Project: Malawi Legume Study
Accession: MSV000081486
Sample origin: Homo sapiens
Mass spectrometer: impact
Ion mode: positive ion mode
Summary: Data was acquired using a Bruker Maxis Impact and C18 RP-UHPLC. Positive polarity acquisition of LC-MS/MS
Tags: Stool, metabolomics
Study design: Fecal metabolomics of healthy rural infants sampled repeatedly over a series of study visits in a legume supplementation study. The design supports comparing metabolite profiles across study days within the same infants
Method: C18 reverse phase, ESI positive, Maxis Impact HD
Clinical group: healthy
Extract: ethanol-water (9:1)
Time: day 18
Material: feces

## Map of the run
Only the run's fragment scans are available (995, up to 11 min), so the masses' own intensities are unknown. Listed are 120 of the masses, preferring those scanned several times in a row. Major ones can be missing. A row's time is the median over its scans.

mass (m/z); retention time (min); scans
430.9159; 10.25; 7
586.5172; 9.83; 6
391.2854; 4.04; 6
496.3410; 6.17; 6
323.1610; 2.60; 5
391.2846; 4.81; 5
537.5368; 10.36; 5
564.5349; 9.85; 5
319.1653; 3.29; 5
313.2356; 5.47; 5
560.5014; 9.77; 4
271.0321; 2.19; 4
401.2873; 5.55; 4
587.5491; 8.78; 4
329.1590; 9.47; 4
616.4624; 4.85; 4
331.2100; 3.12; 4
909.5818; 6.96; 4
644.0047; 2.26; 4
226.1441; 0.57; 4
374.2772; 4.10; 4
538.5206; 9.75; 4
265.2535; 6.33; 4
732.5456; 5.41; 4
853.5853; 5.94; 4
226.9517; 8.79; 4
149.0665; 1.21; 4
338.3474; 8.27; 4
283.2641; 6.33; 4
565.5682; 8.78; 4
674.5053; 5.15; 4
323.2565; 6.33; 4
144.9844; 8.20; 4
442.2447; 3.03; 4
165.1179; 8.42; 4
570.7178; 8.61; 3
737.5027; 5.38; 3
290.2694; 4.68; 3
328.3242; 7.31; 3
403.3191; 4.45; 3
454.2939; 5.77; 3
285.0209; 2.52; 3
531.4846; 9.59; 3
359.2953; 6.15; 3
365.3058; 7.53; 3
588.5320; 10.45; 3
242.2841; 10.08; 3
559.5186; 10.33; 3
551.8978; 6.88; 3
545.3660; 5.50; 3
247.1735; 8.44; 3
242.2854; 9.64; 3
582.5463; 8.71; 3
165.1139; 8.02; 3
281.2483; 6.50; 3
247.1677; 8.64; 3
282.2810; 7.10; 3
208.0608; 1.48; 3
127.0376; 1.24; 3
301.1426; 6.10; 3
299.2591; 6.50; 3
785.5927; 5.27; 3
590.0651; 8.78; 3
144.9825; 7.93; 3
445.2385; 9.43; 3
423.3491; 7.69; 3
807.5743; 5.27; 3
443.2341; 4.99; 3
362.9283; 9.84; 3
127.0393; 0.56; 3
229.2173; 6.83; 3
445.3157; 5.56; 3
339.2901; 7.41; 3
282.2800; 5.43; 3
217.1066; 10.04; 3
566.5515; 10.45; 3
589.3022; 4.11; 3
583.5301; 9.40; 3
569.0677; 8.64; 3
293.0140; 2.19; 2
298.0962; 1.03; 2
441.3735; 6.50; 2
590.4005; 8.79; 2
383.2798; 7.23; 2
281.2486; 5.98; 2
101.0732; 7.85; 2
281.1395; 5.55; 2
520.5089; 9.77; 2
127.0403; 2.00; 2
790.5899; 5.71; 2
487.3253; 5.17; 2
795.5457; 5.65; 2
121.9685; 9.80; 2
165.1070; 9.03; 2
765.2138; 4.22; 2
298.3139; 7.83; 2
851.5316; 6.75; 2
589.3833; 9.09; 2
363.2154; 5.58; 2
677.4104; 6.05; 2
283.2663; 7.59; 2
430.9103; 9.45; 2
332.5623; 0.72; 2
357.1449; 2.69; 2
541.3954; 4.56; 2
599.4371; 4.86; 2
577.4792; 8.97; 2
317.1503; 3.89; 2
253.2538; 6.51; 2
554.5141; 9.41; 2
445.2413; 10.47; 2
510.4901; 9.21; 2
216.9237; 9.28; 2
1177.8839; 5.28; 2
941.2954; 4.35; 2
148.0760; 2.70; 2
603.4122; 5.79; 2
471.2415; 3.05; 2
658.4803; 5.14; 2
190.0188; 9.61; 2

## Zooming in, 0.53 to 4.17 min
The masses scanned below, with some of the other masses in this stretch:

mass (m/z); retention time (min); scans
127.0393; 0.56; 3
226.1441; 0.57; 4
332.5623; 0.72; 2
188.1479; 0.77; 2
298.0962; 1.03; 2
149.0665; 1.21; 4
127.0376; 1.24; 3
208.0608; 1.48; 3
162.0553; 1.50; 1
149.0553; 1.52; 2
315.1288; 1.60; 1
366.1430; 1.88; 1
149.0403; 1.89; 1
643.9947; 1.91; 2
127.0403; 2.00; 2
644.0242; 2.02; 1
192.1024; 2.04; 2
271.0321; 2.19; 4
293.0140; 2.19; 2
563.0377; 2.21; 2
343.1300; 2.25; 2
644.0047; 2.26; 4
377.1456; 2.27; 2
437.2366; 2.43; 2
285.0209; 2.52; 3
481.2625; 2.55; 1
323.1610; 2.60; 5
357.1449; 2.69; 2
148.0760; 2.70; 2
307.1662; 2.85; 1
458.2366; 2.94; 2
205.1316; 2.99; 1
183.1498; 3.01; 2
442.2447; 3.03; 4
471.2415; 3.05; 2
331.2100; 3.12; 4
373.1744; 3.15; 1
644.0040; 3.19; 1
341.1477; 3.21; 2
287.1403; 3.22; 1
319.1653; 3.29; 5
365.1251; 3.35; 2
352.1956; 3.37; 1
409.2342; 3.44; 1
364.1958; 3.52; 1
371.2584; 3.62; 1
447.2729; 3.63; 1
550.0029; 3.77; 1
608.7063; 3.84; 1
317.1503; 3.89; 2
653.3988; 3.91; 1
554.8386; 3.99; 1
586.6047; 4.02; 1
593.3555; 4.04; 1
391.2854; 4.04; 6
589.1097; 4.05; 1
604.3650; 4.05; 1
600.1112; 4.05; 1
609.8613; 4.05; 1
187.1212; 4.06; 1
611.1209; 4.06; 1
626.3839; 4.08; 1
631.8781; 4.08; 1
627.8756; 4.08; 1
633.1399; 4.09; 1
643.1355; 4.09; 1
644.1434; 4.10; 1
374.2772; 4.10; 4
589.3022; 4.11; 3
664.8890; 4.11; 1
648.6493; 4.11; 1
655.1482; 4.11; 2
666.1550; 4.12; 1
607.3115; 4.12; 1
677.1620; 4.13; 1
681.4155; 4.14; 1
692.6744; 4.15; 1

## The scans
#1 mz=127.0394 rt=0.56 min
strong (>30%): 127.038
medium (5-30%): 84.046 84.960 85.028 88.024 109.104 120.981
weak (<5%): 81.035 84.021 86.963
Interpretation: Mass differences fit C2H2O to 85.028, CH2O2 to 81.035. By mass alone: 85.028 C4H5O2+, 81.035 C5H5O+. No formula scored well. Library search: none.

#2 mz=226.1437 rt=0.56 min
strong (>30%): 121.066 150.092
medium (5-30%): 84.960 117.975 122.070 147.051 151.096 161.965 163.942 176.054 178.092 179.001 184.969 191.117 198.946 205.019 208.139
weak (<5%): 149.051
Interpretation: Likely formula C12H19NO3 ([M+H]+, ion C12H20NO3+).
Annotated peaks: 150.092: C9H12NO+ (C3H8O2 lost) | 121.066: C8H9O+

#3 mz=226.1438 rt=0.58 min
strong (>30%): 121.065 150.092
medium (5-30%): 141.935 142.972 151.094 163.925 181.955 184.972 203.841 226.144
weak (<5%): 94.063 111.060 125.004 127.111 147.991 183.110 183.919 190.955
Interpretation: Likely formula C12H19NO3 ([M+H]+, ion C12H20NO3+).
Annotated peaks: 226.144: precursor | 150.092: C9H12NO+ (C3H8O2 lost) | 127.111: C8H15O+ (C4H5NO2 lost) | 121.065: C8H9O+

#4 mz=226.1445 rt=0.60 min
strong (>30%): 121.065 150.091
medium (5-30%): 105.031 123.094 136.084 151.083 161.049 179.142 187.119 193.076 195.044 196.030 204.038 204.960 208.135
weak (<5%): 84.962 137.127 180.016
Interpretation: Likely formula C12H19NO3 ([M+H]+, ion C12H20NO3+).
Annotated peaks: 208.135: C12H18NO2+ (H2O lost) | 150.091: C9H12NO+ (C3H8O2 lost) | 121.065: C8H9O+

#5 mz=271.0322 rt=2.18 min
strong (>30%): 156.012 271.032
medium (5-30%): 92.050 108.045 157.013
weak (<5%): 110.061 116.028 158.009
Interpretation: sulfamethizole, C9H10N4O2S2, [M+H]+, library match (level 2). SMILES c1cc(N)ccc1S(=O)(=O)Nc1nnc(C)s1.
Annotated peaks: 271.032: precursor | 158.009: C6H8NS2+ | 156.012: C6H6NO2S+ (*S(=O)(=O)c1ccc(N)cc1) | 116.028: C3H6N3S+ | 108.045: C6H6NO+ | 92.050: C6H6N+ (*c1ccc(N)cc1)

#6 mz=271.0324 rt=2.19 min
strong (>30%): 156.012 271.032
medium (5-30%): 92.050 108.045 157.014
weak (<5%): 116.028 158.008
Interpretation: Level 2: sulfamethizole | C9H10N4O2S2 | [M+H]+ | n1nc(NS(=O)(=O)c2ccc(N)cc2)sc1C.
Annotated peaks: 271.032: precursor | 156.012: C6H6NO2S+ (*S(=O)(=O)c1ccc(N)cc1) | 116.028: C3H6N3S+ | 108.045: C6H6NO+ | 92.050: C6H6N+ (*c1ccc(N)cc1)

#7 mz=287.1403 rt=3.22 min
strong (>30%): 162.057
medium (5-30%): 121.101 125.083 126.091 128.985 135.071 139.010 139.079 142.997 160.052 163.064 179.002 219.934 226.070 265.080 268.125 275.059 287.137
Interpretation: Tentative composition C16H19N2O3+. Much of the strong signal is not assigned to this ion.

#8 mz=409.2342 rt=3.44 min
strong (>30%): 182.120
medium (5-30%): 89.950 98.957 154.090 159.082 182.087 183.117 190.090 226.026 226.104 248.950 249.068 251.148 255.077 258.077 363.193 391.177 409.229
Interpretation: Mass differences fit C2H6O to 363.193. No formula scored well. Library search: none.

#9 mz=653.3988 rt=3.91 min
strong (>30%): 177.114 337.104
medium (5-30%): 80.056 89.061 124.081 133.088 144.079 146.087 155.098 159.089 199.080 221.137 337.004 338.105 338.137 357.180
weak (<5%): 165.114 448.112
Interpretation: Tentative composition C34H57N2O10+. This scan alone may not settle the call.
Annotated peaks: 357.180: C20H25N2O4+ | 338.137: C20H20NO4+ | 337.104: C15H17N2O7+ | 199.080: C6H15O7+
Ranked candidates for C34H56N2O10 [M+H]+: CC(=O)NC1C(OC2CCC3(C)C(C2)CC(O)C2C3CCC3(C)C(C(C)CCC(=O)NCC(=O)O)CCC23)OC(CO)C(O)C1O: 0.15 | CC(=O)NC1C(OC2CCC3(C)C(CCC4C3CC(O)C3(C)C(C(C)CCC(=O)NCC(=O)O)CCC43)C2)OC(CO)C(O)C1O: 0.10 | CC(=O)NC1C(OC2CC3CC(O)CCC3(C)C3CCC4(C)C(C(C)CCC(=O)NCC(=O)O)CCC4C23)OC(CO)C(O)C1O: 0.05 | something else: 0.70

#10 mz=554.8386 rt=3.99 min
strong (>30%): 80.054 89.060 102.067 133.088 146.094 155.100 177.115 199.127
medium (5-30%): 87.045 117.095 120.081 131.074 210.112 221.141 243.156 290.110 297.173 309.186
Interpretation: By mass alone: 120.081 C8H10N+, 89.060 C4H9O2+, 87.045 C4H7O2+. No formula scored well. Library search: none.

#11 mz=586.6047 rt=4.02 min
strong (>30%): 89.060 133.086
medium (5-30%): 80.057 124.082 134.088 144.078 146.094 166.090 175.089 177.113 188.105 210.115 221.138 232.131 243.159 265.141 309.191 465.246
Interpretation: By mass alone: 89.060 C4H9O2+. No formula scored well. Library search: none.

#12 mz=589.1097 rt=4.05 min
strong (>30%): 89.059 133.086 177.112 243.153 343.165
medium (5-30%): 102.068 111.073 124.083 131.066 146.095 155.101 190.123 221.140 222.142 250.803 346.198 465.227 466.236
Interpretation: By mass alone: 89.059 C4H9O2+. No formula scored well. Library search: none.

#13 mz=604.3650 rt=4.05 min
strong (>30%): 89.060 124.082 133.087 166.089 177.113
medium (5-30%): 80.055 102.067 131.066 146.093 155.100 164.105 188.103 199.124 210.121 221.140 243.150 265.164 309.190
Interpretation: Tentative composition C30H54NO11+. This scan alone may not settle the call.
Annotated peaks: 309.190: C14H29O7+ | 265.164: C12H25O6+ | 177.113: C8H17O4+ | 89.060: C4H9O2+

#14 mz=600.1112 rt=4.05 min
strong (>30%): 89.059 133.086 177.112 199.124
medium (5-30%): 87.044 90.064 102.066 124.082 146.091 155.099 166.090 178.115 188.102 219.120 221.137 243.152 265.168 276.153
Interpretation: By mass alone: 146.091 C5H12N3O2+, 89.059 C4H9O2+, 87.044 C4H7O2+. No formula scored well. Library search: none.

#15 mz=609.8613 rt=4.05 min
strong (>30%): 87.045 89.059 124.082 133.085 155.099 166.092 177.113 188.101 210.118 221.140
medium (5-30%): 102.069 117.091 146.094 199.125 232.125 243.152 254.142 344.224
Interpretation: By mass alone: 89.059 C4H9O2+, 87.045 C4H7O2+. No formula scored well. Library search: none.

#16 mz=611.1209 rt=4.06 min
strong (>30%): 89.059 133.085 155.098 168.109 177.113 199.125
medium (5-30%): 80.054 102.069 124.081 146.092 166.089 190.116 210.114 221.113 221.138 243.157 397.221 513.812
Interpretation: By mass alone: 146.092 C5H12N3O2+, 89.059 C4H9O2+. No formula scored well. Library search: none.

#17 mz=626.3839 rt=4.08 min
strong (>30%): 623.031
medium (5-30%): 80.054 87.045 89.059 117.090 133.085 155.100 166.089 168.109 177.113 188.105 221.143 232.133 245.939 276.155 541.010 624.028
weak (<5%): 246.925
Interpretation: By mass alone: 89.059 C4H9O2+, 87.045 C4H7O2+. No formula scored well. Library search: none.

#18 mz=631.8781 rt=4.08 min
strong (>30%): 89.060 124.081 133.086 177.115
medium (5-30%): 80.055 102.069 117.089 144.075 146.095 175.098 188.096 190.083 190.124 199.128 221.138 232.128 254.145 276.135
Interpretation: By mass alone: 89.060 C4H9O2+. No formula scored well. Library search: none.

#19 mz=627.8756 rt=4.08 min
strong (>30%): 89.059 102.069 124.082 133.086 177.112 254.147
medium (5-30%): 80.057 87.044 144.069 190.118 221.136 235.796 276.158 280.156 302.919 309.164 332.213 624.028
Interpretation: By mass alone: 89.059 C4H9O2+, 87.044 C4H7O2+. No formula scored well. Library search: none.

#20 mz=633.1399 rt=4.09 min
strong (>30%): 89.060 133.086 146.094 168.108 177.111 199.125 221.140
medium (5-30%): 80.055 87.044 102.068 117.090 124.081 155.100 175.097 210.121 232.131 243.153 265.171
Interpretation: By mass alone: 89.060 C4H9O2+, 87.044 C4H7O2+. No formula scored well. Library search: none.

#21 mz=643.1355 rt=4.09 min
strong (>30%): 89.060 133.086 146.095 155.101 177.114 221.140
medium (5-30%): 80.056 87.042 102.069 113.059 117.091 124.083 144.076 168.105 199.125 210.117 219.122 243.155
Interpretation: By mass alone: 144.076 C5H10N3O2+, 89.060 C4H9O2+. No formula scored well. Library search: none.

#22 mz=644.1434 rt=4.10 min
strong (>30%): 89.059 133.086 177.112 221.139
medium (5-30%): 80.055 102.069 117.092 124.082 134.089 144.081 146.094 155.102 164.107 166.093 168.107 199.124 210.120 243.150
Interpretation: By mass alone: 144.081 C10H10N+, 89.059 C4H9O2+. No formula scored well. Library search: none.

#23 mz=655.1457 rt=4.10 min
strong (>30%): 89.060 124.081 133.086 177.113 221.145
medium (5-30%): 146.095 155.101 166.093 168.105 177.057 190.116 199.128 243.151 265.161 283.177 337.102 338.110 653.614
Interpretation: By mass alone: 89.060 C4H9O2+. No formula scored well. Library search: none.

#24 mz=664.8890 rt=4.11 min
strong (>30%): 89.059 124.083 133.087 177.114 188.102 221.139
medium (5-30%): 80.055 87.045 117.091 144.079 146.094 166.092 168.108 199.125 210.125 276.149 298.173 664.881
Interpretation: By mass alone: 89.059 C4H9O2+, 87.045 C4H7O2+. No formula scored well. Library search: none.

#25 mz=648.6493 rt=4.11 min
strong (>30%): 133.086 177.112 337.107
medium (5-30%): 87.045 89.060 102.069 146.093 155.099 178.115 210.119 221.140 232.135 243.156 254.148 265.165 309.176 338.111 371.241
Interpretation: By mass alone: 89.060 C4H9O2+, 87.045 C4H7O2+. No formula scored well. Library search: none.

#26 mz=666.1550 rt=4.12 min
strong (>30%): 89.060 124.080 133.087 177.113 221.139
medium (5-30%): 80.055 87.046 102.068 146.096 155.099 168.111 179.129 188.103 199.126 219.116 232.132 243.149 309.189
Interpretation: By mass alone: 146.096 C10H12N+, 89.060 C4H9O2+. No formula scored well. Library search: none.

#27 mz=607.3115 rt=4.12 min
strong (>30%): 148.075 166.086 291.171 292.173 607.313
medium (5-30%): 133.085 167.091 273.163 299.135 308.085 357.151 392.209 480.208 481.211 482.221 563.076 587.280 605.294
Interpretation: Likely formula C33H42N4O7 ([M+H]+, ion C33H43N4O7+). Class: Tetrapyrroles and derivatives.
Annotated peaks: 607.313: precursor | 392.209: C21H30NO6+ | 357.151: C24H21O3+ | 299.135: C12H19N4O5+ | 291.171: C16H23N2O3+ | 273.163: C21H21+ | 166.086: C9H12NO2+

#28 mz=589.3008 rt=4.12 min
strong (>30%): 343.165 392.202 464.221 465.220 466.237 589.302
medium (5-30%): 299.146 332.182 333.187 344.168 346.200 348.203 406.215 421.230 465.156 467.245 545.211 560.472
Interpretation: Tentative composition C33H41N4O6+. Class: Tetrapyrroles and derivatives.
Annotated peaks: 589.302: precursor | 465.220: C30H29N2O3+ | 421.230: C29H29N2O+ | 392.202: C28H26NO+ | 343.165: C19H23N2O4+ | 333.187: C23H25O2+ | 332.182: C14H26N3O6+
Ranked candidates for C33H40N4O6 [M+H]+: C=CC1=C(C)C(CC2=NC(=Cc3[nH]c(CC4NC(=O)C(C)=C4CC)c(C)c3CCC(=O)O)C(CCC(=O)O)=C2C)NC1=O: 0.39 | something else: 0.61

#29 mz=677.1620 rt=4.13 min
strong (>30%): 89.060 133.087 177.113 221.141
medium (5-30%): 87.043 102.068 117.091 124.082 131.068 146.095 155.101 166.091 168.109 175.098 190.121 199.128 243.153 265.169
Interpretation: By mass alone: 89.060 C4H9O2+. No formula scored well. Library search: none.

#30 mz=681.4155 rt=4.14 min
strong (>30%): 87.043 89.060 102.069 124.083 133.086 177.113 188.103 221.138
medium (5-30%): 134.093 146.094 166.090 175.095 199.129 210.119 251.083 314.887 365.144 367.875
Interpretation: By mass alone: 89.060 C4H9O2+, 87.043 C4H7O2+. No formula scored well. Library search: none.

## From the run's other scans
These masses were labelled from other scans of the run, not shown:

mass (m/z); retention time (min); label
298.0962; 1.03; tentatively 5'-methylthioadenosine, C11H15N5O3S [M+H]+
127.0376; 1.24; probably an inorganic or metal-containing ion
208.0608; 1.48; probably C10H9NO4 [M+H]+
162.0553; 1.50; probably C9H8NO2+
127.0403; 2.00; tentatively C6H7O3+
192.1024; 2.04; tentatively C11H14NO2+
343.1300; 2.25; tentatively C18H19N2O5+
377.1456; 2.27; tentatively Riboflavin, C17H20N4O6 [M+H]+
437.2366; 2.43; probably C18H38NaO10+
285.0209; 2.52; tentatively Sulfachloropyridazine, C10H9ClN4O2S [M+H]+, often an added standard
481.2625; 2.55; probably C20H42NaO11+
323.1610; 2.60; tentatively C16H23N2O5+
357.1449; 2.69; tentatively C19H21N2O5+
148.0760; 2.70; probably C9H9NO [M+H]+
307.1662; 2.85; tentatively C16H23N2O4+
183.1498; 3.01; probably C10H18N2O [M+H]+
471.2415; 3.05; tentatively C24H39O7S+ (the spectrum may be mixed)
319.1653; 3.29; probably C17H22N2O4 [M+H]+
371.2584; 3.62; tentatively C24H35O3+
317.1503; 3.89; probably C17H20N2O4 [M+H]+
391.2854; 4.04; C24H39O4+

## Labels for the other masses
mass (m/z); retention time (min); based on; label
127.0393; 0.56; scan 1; unassigned
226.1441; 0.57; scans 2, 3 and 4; probably C12H19NO3 [M+H]+
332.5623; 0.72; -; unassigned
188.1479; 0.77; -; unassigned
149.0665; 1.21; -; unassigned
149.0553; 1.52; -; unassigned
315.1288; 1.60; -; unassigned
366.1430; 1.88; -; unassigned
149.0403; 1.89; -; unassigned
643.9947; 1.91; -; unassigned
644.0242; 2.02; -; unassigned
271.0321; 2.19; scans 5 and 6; putatively sulfamethizole, C9H10N4O2S2 [M+H]+, often an added standard
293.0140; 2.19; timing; probably [M+Na]+ of the molecule that gives 271.0321 (putatively sulfamethizole), often an added standard
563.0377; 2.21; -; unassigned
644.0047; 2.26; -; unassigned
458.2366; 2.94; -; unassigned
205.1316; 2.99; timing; probably [M+Na]+ of the molecule that gives 183.1498 (C10H18N2O)
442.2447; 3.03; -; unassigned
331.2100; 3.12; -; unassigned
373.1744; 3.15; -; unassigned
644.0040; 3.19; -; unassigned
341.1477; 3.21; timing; probably [M+Na]+ of the molecule that gives 319.1653 (C17H22N2O4)
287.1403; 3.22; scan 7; tentatively C16H19N2O3+ (the spectrum may be mixed)
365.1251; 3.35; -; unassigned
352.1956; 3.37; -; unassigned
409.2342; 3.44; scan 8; unassigned
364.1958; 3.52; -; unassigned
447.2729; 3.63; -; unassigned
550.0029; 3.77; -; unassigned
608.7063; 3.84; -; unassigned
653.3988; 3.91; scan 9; tentatively C34H57N2O10+
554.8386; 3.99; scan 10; unassigned
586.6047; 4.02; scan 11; unassigned
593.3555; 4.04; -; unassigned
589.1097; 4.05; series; likely a PEG-type polymer or detergent, one of a series 44.026 Da apart in neutral mass
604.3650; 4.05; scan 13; tentatively C30H54NO11+
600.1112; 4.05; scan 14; unassigned
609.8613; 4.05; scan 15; unassigned
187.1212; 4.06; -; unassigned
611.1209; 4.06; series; likely a PEG-type polymer or detergent, one of a series 44.026 Da apart in neutral mass
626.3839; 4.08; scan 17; unassigned
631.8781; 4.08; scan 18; unassigned
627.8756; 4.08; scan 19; unassigned
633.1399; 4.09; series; likely a PEG-type polymer or detergent, one of a series 44.026 Da apart in neutral mass
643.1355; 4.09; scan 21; unassigned
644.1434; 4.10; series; likely a PEG-type polymer or detergent, one of a series 44.026 Da apart in neutral mass
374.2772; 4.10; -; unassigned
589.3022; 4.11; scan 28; tentatively C33H41N4O6+
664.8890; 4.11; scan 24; unassigned
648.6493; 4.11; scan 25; unassigned
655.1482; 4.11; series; likely a PEG-type polymer or detergent, one of a series 44.026 Da apart in neutral mass
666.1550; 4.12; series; likely a PEG-type polymer or detergent, one of a series 44.026 Da apart in neutral mass
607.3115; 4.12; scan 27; probably C33H42N4O7 [M+H]+
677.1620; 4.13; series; likely a PEG-type polymer or detergent, one of a series 44.026 Da apart in neutral mass
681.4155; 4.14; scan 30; unassigned
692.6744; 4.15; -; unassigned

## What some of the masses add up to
- At 2.19 min, 2 masses probably come from one molecule, putatively sulfamethizole (C9H10N4O2S2), often an added standard: 271.0321 [M+H]+ and 293.0140 [M+Na]+.
- At 3.01 min, 2 masses probably come from one molecule, C10H18N2O: 183.1498 [M+H]+ and 205.1316 [M+Na]+.
- At 3.29 min, 2 masses probably come from one molecule, C17H22N2O4: 319.1653 [M+H]+ and 341.1477 [M+Na]+.